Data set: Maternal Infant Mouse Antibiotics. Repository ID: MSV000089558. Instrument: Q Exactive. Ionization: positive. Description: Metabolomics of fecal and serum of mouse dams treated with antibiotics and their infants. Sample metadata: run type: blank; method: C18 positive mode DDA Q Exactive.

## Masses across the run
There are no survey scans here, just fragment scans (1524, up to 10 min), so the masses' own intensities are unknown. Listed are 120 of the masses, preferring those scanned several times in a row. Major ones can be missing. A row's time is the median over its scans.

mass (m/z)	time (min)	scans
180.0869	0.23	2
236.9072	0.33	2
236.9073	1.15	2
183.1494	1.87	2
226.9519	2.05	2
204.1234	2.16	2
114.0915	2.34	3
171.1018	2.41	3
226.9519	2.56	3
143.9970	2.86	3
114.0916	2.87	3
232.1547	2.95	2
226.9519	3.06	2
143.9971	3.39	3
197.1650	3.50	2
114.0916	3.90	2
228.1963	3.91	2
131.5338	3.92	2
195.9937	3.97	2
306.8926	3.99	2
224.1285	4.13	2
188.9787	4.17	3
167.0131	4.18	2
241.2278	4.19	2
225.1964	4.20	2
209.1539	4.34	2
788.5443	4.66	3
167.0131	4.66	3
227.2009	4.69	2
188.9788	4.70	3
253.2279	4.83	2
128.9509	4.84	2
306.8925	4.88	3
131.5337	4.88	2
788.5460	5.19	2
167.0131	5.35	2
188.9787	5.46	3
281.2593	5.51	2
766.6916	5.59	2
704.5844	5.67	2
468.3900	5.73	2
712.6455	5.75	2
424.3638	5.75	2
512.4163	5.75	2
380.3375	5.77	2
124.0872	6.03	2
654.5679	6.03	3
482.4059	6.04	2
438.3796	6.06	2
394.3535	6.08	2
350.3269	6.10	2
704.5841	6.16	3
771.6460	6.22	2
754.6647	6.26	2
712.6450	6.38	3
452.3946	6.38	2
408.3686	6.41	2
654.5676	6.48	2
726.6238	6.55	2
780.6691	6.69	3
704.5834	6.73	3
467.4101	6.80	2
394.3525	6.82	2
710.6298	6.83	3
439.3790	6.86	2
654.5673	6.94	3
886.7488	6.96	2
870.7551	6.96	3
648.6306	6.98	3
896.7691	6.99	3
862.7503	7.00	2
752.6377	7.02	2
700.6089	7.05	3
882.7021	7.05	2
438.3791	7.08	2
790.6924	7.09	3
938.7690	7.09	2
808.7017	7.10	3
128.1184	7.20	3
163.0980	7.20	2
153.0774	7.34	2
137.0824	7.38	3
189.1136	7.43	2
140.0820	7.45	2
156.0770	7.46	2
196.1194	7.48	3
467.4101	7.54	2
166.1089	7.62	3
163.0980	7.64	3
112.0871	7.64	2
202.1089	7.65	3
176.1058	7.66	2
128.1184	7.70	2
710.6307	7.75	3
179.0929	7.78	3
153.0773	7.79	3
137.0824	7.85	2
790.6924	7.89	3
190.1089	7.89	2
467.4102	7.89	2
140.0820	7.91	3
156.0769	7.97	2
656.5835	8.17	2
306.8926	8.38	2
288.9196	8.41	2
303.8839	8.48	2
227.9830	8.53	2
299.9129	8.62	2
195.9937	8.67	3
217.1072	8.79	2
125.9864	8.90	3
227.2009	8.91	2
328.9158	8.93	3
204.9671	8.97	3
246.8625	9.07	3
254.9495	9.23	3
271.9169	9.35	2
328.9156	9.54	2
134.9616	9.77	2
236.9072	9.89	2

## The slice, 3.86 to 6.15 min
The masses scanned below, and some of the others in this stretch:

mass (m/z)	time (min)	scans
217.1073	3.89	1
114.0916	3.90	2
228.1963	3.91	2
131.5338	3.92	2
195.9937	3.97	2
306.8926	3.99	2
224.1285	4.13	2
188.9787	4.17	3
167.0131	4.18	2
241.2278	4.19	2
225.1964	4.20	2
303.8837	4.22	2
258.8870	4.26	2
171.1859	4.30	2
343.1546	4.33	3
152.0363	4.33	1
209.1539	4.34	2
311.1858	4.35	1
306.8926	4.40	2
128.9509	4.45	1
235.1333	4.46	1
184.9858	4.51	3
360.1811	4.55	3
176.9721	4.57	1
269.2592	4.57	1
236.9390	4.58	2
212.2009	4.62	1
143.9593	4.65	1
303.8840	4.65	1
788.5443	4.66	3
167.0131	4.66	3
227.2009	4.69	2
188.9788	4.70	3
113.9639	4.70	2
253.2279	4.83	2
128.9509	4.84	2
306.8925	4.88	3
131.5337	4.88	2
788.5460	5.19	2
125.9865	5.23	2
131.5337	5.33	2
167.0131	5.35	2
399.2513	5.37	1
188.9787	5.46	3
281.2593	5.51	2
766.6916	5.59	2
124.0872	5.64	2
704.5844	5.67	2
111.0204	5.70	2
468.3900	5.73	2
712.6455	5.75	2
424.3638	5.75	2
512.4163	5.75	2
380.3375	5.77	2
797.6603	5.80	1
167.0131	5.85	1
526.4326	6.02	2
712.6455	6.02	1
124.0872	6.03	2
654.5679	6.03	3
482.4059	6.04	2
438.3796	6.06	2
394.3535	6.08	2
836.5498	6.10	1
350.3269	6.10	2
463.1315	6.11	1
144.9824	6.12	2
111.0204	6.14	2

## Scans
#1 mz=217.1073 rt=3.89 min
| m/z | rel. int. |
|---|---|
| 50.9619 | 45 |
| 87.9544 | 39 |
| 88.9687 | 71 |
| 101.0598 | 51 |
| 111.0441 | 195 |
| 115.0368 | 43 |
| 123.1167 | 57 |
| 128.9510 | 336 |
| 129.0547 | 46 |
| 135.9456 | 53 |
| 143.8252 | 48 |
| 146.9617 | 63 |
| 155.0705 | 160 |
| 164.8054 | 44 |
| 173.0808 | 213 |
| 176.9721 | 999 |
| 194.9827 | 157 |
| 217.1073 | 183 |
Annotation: Best ion formula, uncertain: C10H17O5+. The call may need more than this one scan. Some main peaks are unassigned, so the spectrum may be mixed.

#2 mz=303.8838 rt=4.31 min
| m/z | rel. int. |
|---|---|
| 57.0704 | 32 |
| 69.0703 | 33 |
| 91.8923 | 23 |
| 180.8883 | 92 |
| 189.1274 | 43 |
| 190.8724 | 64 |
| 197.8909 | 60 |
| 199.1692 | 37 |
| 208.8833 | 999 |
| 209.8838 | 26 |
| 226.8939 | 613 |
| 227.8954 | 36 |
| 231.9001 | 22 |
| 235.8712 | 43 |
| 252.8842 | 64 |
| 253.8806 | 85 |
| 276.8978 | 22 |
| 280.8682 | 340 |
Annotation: Reads as inorganic or metal-containing ion. Estimated probability 0.80.

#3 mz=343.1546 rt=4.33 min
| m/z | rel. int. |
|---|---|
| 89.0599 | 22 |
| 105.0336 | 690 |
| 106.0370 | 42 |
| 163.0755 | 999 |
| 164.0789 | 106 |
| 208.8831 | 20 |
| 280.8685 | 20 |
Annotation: Assigned ions: 163.0755 C10H11O2+, 105.0336 C7H5O+. [M+H]+ of C20H22O5; best candidate, uncertain: Di(propylene glycol) dibenzoate, CC(COCC(C)OC(=O)c1ccccc1)OC(=O)c1ccccc1. Estimated probability 0.61. Class: Benzene and substituted derivatives.
Structure candidates for C20H22O5 [M+H]+, most likely first: 0.61 Di(propylene glycol) dibenzoate, CC(COCC(C)OC(=O)c1ccccc1)OC(=O)c1ccccc1; 0.11 2-(2-benzoyloxypropoxy)propyl benzoate, CC(COC(=O)c1ccccc1)OCC(C)OC(=O)c1ccccc1; 0.10 3-(3-benzoyloxypropoxy)propyl benzoate, O=C(OCCCOCCCOC(=O)c1ccccc1)c1ccccc1; 0.09 2-(1-benzoyloxypropan-2-yloxy)propyl benzoate, CC(COC(=O)c1ccccc1)OC(C)COC(=O)c1ccccc1; 0.09 something else

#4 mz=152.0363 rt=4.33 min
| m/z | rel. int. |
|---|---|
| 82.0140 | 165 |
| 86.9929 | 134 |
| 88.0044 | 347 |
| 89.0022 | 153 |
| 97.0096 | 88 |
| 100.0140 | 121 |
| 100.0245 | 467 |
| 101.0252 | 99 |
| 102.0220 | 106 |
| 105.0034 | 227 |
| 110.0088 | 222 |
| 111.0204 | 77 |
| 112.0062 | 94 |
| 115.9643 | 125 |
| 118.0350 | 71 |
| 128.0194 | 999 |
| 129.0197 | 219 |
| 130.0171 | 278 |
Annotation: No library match. No confident formula.

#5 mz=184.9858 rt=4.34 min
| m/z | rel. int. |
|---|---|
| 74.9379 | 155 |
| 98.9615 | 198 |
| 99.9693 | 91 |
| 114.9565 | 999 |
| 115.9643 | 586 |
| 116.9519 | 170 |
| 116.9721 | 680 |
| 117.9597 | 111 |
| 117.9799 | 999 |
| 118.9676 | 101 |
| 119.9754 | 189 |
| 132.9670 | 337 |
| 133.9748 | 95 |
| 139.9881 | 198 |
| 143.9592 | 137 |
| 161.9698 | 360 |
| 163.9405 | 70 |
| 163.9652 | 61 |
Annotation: Reads as inorganic or metal-containing ion. Estimated probability 0.80.

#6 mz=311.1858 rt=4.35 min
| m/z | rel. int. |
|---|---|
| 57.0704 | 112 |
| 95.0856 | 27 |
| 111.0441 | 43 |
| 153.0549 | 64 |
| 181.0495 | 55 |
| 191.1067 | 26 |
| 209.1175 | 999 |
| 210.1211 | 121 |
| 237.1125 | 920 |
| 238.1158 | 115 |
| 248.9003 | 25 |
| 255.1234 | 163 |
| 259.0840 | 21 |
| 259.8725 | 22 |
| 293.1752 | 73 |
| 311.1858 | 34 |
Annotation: Assigned product ions: 255.1234 C13H19O5+, 237.1125 C13H17O4+, 209.1175 C12H17O3+. Likely formula C17H26O5 ([M+H]+, ion C17H27O5+). Estimated probability 0.82.

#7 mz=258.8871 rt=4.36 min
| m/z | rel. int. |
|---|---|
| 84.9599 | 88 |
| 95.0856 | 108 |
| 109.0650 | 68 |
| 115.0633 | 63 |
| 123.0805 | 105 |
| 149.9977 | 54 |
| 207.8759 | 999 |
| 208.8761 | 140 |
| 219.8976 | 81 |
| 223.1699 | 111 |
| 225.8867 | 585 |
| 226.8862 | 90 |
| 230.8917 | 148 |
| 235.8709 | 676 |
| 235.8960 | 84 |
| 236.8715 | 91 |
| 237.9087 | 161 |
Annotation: Reads as iron adduct ion (Fe2C5H4N2O2Na+). Estimated probability 0.61.

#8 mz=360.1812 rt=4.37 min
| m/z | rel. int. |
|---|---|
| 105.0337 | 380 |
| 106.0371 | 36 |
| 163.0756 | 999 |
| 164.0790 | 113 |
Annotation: Peaks explained: 163.0756 C10H11O2+, 105.0337 C7H5O+. [M+NH4]+ of C20H22O5; best candidate, uncertain: Di(propylene glycol) dibenzoate, CC(COCC(C)OC(=O)c1ccccc1)OC(=O)c1ccccc1. Estimated probability 0.63. Class: Benzene and substituted derivatives.
Structure candidates for C20H22O5 [M+NH4]+, most likely first: 0.63 Di(propylene glycol) dibenzoate, CC(COCC(C)OC(=O)c1ccccc1)OC(=O)c1ccccc1; 0.14 2-(2-benzoyloxypropoxy)propyl benzoate, CC(COC(=O)c1ccccc1)OCC(C)OC(=O)c1ccccc1; 0.06 2-(1-benzoyloxypropan-2-yloxy)propyl benzoate, CC(COC(=O)c1ccccc1)OC(C)COC(=O)c1ccccc1; 0.04 3-(3-benzoyloxypropoxy)propyl benzoate, O=C(OCCCOCCCOC(=O)c1ccccc1)c1ccccc1; 0.13 something else

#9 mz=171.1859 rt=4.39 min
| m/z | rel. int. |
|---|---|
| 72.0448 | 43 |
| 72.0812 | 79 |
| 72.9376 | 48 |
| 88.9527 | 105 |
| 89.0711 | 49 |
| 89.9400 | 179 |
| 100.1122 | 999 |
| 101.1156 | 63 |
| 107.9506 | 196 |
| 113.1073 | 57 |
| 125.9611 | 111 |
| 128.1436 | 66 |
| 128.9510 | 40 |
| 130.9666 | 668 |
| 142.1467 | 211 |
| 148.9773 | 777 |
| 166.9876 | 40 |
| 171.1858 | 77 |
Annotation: The ion is C10H23N2+. This scan alone may not settle the call. Some main peaks are unassigned, so the spectrum may be mixed.

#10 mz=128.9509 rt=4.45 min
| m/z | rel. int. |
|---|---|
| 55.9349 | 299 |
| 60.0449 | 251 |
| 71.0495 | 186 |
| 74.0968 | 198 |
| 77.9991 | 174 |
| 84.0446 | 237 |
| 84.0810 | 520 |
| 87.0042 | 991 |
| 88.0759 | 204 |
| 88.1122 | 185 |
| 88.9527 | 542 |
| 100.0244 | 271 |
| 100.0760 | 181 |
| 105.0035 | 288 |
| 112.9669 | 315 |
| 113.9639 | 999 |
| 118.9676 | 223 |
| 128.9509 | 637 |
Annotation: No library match. No confident formula.

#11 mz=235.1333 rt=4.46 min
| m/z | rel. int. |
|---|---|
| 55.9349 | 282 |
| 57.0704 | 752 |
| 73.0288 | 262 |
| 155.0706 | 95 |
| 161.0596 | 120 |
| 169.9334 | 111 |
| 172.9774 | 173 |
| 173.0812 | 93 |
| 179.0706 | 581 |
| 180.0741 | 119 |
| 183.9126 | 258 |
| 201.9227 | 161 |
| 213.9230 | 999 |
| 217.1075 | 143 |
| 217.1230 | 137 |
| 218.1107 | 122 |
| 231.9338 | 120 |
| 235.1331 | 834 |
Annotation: Assigned product ions: 179.0706 C10H11O3+, 57.0704 C4H9+. Likely formula C14H18O3 ([M+H]+, ion C14H19O3+).

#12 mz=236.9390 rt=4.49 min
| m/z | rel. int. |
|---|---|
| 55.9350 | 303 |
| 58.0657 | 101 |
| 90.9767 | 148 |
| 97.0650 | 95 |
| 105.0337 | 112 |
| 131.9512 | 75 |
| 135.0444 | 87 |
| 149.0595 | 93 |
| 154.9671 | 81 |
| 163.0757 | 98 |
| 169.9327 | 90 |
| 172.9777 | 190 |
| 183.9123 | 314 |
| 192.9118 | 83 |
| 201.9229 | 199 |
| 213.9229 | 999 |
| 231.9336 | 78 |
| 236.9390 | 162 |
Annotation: Reads as inorganic or metal-containing ion. Estimated probability 0.80.

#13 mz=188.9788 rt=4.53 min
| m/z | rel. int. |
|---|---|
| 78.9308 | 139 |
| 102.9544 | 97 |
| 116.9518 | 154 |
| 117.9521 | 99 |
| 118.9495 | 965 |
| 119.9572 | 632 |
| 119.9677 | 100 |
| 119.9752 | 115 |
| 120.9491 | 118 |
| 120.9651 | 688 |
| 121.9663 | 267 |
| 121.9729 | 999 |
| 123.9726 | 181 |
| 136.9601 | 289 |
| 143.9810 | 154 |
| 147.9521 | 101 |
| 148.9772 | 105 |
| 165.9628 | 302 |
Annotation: Reads as inorganic or metal-containing ion. Estimated probability 0.80.

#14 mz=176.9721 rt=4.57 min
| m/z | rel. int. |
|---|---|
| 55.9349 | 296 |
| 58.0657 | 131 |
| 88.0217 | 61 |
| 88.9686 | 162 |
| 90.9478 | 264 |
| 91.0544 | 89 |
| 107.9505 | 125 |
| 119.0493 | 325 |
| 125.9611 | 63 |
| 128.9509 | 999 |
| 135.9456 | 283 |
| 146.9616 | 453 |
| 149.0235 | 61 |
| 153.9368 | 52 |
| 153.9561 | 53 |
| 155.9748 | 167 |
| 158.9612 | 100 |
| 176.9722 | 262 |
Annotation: Reads as inorganic or metal-containing ion. Estimated probability 0.80.

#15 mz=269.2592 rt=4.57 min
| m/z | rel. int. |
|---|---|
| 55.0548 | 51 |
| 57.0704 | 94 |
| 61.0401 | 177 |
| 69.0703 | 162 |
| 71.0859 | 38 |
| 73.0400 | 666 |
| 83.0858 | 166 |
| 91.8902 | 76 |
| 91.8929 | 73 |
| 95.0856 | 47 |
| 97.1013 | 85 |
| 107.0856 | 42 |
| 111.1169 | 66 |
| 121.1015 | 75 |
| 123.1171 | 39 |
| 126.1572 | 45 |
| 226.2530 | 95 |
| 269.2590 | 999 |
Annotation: Fragments: 83.0858 C6H11+, 73.0400 C2H5N2O+. Likely formula C16H32N2O ([M+H]+, ion C16H33N2O+). Estimated probability 0.79.

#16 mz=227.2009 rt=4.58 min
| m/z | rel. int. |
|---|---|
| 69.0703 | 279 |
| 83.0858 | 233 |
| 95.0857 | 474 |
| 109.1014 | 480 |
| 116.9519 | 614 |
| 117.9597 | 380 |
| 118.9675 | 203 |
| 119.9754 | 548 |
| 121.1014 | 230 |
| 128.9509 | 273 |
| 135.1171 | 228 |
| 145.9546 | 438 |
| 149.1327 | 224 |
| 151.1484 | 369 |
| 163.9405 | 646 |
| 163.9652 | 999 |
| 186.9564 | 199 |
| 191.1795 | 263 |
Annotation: Assigned product ions: 151.1484 C11H19+, 109.1014 C8H13+, 95.0857 C7H11+. Likely formula C14H26O2 ([M+H]+, ion C14H27O2+). Some main peaks are unassigned, so the spectrum may be mixed.

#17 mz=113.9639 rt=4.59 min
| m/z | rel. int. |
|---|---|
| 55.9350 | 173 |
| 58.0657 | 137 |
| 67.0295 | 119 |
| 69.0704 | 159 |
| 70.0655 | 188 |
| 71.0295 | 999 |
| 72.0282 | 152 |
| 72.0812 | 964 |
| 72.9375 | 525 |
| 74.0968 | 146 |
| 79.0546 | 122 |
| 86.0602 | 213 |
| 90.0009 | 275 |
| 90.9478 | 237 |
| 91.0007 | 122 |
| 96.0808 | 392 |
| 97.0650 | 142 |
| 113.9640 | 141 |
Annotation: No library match. No confident formula.

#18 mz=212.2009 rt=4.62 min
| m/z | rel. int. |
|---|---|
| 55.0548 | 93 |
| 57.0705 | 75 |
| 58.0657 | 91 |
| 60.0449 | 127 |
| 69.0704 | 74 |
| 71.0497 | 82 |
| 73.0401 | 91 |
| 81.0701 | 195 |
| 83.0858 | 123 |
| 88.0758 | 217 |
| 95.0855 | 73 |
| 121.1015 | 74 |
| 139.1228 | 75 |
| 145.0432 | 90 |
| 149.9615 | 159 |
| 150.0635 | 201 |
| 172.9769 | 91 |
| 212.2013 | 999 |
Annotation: Peaks explained: 88.0758 C4H10NO+, 83.0858 C6H11+, 81.0701 C6H9+, 60.0449 C2H6NO+, 58.0657 C3H8N+, 55.0548 C4H7+. Likely formula C13H25NO ([M+H]+, ion C13H26NO+). Estimated probability 0.89.

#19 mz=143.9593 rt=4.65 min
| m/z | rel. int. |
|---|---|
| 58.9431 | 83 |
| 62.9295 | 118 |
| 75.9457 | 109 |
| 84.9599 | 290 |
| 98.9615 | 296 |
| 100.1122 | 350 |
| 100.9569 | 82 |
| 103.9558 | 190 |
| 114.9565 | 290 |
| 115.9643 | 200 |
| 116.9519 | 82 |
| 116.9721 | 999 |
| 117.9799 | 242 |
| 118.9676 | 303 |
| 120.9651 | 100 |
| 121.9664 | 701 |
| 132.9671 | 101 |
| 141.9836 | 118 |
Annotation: Reads as inorganic or metal-containing ion. Estimated probability 0.80.

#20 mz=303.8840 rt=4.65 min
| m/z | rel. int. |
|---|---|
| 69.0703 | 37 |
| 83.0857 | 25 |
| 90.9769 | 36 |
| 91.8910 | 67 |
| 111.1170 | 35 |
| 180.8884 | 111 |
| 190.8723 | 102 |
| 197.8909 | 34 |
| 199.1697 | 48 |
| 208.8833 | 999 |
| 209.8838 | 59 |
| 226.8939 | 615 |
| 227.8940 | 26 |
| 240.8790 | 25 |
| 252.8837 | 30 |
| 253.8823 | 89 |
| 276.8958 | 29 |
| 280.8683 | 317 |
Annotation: Reads as inorganic or metal-containing ion. Estimated probability 0.80.

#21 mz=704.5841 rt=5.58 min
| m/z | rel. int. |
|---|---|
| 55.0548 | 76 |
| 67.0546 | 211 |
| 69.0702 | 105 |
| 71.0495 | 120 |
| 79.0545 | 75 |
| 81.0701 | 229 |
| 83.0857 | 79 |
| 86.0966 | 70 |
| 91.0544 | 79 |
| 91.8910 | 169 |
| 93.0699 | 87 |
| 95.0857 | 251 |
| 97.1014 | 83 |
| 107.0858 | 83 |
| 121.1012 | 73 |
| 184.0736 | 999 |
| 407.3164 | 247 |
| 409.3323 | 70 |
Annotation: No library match. No confident formula. Fragments with one fitting formula: 95.0857 C7H11+, 81.0701 C6H9+, 71.0495 C4H7O+, 69.0702 C5H9+, 67.0546 C5H7+.

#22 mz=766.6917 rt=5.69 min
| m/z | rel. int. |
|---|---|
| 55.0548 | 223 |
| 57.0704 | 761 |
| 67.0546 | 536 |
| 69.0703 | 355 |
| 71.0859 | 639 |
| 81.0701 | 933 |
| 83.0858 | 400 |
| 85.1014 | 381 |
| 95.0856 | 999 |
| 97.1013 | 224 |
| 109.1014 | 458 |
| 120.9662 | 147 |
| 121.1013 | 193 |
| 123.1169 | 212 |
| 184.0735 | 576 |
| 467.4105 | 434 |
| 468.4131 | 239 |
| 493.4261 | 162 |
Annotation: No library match. No confident formula. Fragments with one fitting formula: 95.0856 C7H11+, 81.0701 C6H9+, 71.0859 C5H11+, 67.0546 C5H7+, 57.0704 C4H9+.

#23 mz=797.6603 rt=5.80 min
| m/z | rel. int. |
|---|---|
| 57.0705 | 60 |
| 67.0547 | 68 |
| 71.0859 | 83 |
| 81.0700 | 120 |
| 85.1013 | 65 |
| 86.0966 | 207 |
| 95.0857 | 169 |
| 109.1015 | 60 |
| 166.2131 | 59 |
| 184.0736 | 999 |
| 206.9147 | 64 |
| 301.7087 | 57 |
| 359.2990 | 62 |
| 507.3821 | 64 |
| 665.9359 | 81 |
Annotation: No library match. No confident formula. Fragments with one fitting formula: 95.0857 C7H11+, 86.0966 C5H12N+, 81.0700 C6H9+, 71.0859 C5H11+, 67.0547 C5H7+.

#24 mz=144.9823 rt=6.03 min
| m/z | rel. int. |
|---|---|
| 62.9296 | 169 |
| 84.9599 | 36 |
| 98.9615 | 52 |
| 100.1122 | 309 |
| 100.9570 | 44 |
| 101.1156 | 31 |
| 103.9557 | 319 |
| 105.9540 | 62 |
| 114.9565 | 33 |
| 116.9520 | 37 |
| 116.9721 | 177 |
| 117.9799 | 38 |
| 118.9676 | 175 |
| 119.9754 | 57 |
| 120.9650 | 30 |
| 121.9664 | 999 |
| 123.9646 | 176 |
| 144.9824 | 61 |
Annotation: Reads as inorganic or metal-containing ion. Estimated probability 0.80.

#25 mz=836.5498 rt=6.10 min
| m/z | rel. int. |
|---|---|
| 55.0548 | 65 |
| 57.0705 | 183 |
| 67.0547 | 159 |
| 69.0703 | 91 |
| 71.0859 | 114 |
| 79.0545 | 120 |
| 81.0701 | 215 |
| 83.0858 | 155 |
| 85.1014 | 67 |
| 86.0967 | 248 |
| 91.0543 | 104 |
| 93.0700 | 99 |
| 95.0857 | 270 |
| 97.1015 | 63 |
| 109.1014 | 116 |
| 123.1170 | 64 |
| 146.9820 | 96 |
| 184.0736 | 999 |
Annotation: Likely formula C46H78NO10P ([M+H]+, ion C46H79NO10P+). Estimated probability 0.90.

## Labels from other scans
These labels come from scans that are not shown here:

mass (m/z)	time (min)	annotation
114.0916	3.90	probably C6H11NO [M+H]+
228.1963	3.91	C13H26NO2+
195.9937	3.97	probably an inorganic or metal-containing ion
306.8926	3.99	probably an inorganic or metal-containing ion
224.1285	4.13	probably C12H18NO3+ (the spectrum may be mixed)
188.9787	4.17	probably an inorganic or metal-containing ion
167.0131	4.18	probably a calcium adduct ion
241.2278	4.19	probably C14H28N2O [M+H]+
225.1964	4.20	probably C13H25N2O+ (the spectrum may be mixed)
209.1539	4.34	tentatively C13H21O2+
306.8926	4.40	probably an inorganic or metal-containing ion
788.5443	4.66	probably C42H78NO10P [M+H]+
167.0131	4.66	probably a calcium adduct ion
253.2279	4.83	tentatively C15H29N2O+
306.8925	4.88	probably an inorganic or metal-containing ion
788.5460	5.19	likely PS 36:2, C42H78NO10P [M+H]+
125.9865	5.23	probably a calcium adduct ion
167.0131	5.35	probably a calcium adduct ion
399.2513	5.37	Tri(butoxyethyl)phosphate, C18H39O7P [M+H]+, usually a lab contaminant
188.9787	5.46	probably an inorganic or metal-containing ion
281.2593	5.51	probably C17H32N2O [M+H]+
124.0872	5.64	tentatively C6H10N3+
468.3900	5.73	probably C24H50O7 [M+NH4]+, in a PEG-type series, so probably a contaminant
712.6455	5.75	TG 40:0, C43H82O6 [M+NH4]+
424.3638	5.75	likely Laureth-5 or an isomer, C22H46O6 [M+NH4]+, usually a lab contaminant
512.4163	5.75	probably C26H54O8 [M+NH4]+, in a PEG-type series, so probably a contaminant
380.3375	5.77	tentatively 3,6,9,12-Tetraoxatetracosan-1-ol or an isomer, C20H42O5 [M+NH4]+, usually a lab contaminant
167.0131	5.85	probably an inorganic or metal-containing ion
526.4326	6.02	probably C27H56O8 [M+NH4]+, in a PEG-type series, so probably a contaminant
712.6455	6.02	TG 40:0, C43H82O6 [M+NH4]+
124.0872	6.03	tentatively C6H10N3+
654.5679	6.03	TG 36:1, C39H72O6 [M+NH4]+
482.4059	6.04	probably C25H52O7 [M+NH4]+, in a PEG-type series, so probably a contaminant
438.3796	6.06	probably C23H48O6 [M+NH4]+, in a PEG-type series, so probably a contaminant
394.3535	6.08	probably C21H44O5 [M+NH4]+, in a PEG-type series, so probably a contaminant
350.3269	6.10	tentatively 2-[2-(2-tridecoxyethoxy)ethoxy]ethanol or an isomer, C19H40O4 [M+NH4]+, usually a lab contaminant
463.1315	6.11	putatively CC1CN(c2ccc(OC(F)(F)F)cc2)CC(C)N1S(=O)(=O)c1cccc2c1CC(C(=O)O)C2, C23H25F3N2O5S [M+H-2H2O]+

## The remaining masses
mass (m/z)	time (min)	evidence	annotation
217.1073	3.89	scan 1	tentatively C10H17O5+ (the spectrum may be mixed)
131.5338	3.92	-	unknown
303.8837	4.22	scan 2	probably an inorganic or metal-containing ion
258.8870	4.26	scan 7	probably an iron adduct ion
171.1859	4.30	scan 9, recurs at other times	probably C10H23N2+ (the spectrum may be mixed) (perhaps background, or a peak's tail)
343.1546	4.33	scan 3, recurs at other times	tentatively Di(propylene glycol) dibenzoate, C20H22O5 [M+H]+, usually a lab contaminant (perhaps background, or a peak's tail)
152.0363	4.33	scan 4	unknown
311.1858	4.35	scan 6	probably C17H26O5 [M+H]+
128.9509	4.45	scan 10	unknown
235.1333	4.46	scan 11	probably C14H18O3 [M+H]+
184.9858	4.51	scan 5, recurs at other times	probably an inorganic or metal-containing ion (perhaps background, or a peak's tail)
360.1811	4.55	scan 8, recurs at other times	tentatively Di(propylene glycol) dibenzoate, C20H22O5 [M+NH4]+, usually a lab contaminant (perhaps background, or a peak's tail)
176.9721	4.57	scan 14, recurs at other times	probably an inorganic or metal-containing ion (perhaps background, or a peak's tail)
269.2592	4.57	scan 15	probably C16H32N2O [M+H]+
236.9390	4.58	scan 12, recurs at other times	probably an inorganic or metal-containing ion (perhaps background, or a peak's tail)
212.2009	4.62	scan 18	probably C13H25NO [M+H]+
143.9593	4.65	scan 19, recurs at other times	probably an inorganic or metal-containing ion (perhaps background, or a peak's tail)
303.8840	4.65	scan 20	probably an inorganic or metal-containing ion
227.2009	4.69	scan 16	probably C14H26O2 [M+H]+ (the spectrum may be mixed)
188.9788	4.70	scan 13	probably an inorganic or metal-containing ion
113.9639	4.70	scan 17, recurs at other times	unknown (perhaps background, or a peak's tail)
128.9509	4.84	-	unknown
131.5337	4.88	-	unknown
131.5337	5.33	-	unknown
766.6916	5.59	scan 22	unknown
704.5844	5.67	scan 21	unknown
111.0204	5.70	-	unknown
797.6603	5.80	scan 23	unknown
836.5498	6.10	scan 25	probably C46H78NO10P [M+H]+
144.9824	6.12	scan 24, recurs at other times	probably an inorganic or metal-containing ion (perhaps background, or a peak's tail)
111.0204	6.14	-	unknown